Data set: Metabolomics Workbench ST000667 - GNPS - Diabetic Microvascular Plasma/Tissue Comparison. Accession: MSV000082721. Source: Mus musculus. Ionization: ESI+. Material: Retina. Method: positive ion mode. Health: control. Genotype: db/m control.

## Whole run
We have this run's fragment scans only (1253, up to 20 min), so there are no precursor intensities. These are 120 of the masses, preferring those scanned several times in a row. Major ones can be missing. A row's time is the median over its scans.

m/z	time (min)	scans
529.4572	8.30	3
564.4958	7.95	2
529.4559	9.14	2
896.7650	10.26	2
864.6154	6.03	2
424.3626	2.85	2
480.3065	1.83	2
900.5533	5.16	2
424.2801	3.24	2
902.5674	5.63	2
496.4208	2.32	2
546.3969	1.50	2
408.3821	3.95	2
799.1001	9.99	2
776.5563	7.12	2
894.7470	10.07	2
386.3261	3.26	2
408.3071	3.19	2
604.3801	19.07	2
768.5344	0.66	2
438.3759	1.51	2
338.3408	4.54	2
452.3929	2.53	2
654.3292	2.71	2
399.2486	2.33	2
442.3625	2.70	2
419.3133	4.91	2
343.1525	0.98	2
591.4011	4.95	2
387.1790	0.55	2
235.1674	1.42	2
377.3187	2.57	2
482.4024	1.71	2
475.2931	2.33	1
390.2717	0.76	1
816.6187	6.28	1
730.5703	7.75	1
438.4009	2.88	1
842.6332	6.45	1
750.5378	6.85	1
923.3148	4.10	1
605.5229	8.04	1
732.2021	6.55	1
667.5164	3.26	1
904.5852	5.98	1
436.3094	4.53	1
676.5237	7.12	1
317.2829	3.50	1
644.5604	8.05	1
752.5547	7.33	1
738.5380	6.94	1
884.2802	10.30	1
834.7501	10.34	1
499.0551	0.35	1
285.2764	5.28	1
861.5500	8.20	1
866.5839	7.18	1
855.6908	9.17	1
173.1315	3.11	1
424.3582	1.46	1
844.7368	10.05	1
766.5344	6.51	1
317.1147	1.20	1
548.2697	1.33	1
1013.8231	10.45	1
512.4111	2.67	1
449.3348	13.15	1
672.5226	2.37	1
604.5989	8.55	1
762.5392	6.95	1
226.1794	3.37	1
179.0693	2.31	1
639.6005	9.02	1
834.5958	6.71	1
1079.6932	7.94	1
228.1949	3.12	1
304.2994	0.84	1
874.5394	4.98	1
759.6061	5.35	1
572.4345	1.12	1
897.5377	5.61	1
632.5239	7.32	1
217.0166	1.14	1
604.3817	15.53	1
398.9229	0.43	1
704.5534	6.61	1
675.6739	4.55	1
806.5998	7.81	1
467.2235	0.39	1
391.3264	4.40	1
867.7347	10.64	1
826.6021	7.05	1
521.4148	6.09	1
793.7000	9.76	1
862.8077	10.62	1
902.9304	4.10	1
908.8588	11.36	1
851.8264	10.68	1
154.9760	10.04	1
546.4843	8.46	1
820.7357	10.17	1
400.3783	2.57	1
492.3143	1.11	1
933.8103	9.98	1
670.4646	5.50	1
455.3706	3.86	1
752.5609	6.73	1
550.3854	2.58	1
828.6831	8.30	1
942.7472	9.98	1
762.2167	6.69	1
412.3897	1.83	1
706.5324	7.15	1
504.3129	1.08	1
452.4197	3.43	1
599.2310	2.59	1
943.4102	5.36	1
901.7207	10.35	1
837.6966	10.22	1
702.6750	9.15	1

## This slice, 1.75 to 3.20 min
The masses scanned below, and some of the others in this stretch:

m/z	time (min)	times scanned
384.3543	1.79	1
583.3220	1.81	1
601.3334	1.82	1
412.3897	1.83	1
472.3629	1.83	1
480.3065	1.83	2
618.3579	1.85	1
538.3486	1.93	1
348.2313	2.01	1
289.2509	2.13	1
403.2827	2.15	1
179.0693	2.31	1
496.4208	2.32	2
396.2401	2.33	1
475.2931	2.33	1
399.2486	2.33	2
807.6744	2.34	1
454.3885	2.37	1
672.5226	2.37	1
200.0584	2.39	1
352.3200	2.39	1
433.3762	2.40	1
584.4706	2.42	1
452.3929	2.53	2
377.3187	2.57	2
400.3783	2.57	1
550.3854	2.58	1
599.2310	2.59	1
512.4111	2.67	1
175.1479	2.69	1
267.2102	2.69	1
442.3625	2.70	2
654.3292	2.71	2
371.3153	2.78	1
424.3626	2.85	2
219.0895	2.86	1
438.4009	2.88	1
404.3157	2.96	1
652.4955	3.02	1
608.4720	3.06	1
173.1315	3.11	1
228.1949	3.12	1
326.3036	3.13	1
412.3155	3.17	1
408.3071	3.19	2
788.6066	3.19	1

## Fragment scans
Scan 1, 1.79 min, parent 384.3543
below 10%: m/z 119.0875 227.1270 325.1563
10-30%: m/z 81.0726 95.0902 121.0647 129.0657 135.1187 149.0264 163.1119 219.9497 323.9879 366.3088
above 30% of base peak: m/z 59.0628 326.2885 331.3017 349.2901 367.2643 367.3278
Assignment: Mass differences fit NH3 to 367.3278. By mass alone: 129.0657 C5H9N2O2+. No formula scored well. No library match.

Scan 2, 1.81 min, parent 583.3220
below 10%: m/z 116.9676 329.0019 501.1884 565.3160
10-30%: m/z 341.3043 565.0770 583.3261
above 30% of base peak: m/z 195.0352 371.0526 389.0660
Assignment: Composition C27H52O11P+; not identified further. This ion alone may not settle the call. Some main peaks are unassigned, so the spectrum may be mixed.

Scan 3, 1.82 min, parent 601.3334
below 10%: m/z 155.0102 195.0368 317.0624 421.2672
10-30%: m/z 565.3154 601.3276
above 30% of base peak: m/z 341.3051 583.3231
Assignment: Probably LPI 18:0, C27H53O12P, as [M+H]+.
Annotated peaks:
601.3276: C27H54O12P+ precursor
583.3231: C27H52O11P+ (loss of H2O)
565.3154: C27H50O10P+ (loss of 2 H2O)
341.3051: C21H41O3+
155.0102: C3H8O5P+

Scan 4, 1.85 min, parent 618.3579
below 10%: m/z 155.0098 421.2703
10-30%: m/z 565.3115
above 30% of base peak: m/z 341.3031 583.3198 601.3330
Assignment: Comes out with scan 3, and together they fit one molecule, C27H53O12P, as [M+H]+ there and [M+NH4]+ here. That would make the ion C27H57NO12P+.
Annotated peaks:
601.3330: C27H54O12P+ (loss of NH3)
565.3115: C27H50O10P+ (loss of 2 H2O + NH3)
421.2703: C21H42O6P+ (loss of C6H15NO6)
341.3031: C21H41O3+
155.0098: C3H8O5P+

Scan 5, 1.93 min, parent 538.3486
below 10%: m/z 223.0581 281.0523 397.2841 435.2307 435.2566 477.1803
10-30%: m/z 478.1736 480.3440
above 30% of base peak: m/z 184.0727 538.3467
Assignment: C26H53NO8P+; most likely C26H52NO8P as [M+H]+. No structure assigned. Likely class: Glycerophospholipids.
Annotated peaks:
538.3467: C26H53NO8P+ precursor
480.3440: C24H51NO6P+ (loss of C2H2O2)
397.2841: C23H42O3P+
184.0727: C5H15NO4P+

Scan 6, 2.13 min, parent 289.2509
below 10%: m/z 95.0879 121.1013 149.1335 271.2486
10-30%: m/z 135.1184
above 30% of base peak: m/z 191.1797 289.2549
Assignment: Composition C20H33O+; not identified further.
Annotated peaks:
289.2549: C20H33O+ precursor
191.1797: C14H23+ (loss of C6H10O)
149.1335: C11H17+ (loss of C9H16O)
121.1013: C9H13+ (loss of C11H20O)

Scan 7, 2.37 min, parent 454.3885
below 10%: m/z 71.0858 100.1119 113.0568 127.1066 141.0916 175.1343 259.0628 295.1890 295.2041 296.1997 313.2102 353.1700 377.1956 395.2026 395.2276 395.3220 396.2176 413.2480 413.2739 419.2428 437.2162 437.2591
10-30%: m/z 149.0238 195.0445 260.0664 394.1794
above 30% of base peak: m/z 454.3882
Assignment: By mass alone: 141.0916 C8H13O2+, 100.1119 C6H14N+. No formula scored well. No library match.

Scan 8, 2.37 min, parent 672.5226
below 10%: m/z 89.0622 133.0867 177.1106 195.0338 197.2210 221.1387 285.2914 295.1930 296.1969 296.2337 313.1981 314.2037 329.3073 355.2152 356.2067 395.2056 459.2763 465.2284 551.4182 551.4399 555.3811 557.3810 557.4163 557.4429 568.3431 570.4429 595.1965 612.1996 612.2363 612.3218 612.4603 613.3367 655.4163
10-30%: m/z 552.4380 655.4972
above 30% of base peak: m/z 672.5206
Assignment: Ion formula probably C34H74NO11+. This spectrum alone may not be enough to confirm it.

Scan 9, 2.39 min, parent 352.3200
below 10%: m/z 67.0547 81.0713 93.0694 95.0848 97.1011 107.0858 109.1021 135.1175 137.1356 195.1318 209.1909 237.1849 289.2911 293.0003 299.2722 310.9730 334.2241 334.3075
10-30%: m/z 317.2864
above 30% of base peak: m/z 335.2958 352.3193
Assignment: Composition C22H42NO2+; not identified further.
Annotated peaks:
352.3193: C22H42NO2+ precursor
335.2958: C22H39O2+ (loss of NH3)
299.2722: C22H35+ (loss of 2 H2O + NH3)
109.1021: C8H13+
107.0858: C8H11+
95.0848: C7H11+
67.0547: C5H7+

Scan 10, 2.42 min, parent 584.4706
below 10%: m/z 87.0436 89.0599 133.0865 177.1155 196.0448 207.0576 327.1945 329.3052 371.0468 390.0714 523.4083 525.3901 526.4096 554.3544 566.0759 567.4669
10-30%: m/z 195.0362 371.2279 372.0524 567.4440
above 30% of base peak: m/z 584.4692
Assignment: Composition C30H66NO9+; not identified further.
Annotated peaks:
584.4692: C30H66NO9+ precursor
567.4440: C30H63O9+ (loss of NH3)
371.2279: C16H35O9+
196.0448: C5H10NO7+
177.1155: C11H15NO+•
133.0865: C6H13O3+
89.0599: C4H9O2+

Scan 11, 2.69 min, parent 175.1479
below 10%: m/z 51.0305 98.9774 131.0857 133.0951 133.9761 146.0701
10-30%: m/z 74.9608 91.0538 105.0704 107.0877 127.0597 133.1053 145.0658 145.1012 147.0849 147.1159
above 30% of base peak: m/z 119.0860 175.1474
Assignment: Composition C13H19+; not identified further.
Annotated peaks:
175.1474: C13H19+ precursor
147.1159: C11H15+ (loss of C2H4)
145.1012: C11H13+ (loss of C2H6)
131.0857: C10H11+ (loss of C3H8)
119.0860: C9H11+ (loss of C4H8)
105.0704: C8H9+ (loss of C5H10)
91.0538: C7H7+ (loss of C6H12)

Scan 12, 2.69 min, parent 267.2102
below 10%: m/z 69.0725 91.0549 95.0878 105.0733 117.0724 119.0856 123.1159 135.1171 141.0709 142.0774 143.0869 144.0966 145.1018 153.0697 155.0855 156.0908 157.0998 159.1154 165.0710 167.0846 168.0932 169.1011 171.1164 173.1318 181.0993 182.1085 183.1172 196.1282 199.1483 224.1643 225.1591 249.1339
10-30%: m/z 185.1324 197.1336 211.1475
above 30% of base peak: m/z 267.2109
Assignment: Composition C20H27+; not identified further.
Annotated peaks:
267.2109: C20H27+ precursor
211.1475: C16H19+ (loss of C4H8)
199.1483: C15H19+ (loss of C5H8)
197.1336: C15H17+ (loss of C5H10)
185.1324: C14H17+ (loss of C6H10)
183.1172: C14H15+ (loss of C6H12)
182.1085: C14H14+•
173.1318: C13H17+ (loss of C7H10)
171.1164: C13H15+ (loss of C7H12)
169.1011: C13H13+ (loss of C7H14)
168.0932: C13H12+•
167.0846: C13H11+ (loss of C7H16)
155.0855: C12H11+ (loss of C8H16)
153.0697: C12H9+ (loss of C8H18)
145.1018: C11H13+ (loss of C9H14)
142.0774: C11H10+•
141.0709: C11H9+ (loss of C9H18)
135.1171: C10H15+ (loss of C10H12)
123.1159: C9H15+ (loss of C11H12)
119.0856: C9H11+ (loss of C11H16)
91.0549: C7H7+ (loss of C13H20)

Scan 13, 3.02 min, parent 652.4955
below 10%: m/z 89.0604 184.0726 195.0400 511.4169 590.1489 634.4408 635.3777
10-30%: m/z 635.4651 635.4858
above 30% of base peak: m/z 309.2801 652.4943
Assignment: C34H70NO10+; most likely C34H66O10 as [M+NH4]+. No structure assigned. This scan alone may not settle the call.
Annotated peaks:
652.4943: C34H70NO10+ precursor
309.2801: C20H37O2+
Structure candidates for C34H66O10 [M+NH4]+, most likely first:
CCCCCCCCC=CCCCCCCCC(=O)OCCOCCOCCOCCOCCOCCOCCOCCO, p=0.37
other, p=0.63

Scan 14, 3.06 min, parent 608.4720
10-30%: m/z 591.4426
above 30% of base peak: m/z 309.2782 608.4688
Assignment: C32H66NO9+; most likely C32H62O9 as [M+NH4]+. No structure assigned. Likely class: Fatty Acyls.
Annotated peaks:
608.4688: C32H66NO9+ precursor
591.4426: C32H63O9+ (loss of NH3)
309.2782: C20H37O2+
Structure candidates for C32H62O9 [M+NH4]+, most likely first:
CCCCCCCCC=CCCCCCCCC(=O)OCCOCCOCCOCCOCCOCCOCCO (in silico), p=0.16
other, p=0.84

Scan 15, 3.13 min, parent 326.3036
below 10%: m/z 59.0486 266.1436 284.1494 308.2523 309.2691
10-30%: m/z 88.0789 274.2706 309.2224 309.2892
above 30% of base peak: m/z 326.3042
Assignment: Ion formula probably C20H40NO2+.

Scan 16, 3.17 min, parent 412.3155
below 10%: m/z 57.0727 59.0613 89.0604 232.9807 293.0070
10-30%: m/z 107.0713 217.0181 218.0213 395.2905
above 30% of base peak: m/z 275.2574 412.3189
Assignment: Mass differences fit NH3 to 395.2905. Ranked ion formulas (unconfirmed): C22H42N3O4+, score 0.76. If right, neutral C22H41N3O4, [M+H]+. Under C22H42N3O4+: fragments: 395.2905 C22H39N2O4+, 275.2574 C16H35O3+, 59.0613 C2H7N2+. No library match.

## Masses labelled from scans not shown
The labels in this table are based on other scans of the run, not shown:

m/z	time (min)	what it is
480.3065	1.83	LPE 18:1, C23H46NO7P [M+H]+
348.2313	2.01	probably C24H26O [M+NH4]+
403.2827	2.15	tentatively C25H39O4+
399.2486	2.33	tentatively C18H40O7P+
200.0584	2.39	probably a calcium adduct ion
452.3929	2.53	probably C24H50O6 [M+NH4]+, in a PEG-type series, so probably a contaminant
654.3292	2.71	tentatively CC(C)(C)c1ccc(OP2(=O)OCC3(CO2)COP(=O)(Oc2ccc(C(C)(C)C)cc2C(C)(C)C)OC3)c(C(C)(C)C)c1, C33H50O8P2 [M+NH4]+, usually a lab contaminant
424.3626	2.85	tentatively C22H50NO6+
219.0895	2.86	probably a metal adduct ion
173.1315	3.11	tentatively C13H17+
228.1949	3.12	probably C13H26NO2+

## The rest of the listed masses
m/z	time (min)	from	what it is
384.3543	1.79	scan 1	no label
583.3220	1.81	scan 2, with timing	probably [M+H-H2O]+ of the molecule that gives 601.3334 (likely LPI 18:0)
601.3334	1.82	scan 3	likely LPI 18:0, C27H53O12P [M+H]+
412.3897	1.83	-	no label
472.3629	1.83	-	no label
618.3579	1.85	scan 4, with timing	probably [M+NH4]+ of the molecule that gives 601.3334 (likely LPI 18:0)
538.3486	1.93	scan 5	probably C26H52NO8P [M+H]+
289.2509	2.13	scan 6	C20H33O+
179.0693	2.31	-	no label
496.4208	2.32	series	likely an ethoxylated polymer, in a series with steps of C2H4O
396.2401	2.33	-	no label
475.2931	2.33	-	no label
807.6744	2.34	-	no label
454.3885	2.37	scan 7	no label
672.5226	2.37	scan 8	tentatively C34H74NO11+, in a PEG-type series, so probably a contaminant
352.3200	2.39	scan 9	C22H42NO2+
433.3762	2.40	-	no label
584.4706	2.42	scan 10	C30H66NO9+, in a PEG-type series, so probably a contaminant
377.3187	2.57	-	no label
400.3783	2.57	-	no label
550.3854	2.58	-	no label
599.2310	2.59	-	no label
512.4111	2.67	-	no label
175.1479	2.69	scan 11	C13H19+
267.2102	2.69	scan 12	C20H27+
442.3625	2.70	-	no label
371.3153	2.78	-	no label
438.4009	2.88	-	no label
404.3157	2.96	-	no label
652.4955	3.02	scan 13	probably C34H66O10 [M+NH4]+
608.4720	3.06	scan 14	probably C32H62O9 [M+NH4]+
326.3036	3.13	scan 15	tentatively C20H40NO2+
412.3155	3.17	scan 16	no label
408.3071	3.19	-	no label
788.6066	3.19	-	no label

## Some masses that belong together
- At 1.82 min, 3 masses probably come from one molecule, likely LPI 18:0 (C27H53O12P): 601.3334 [M+H]+, 618.3579 [M+NH4]+ and 583.3220 [M+H-H2O]+.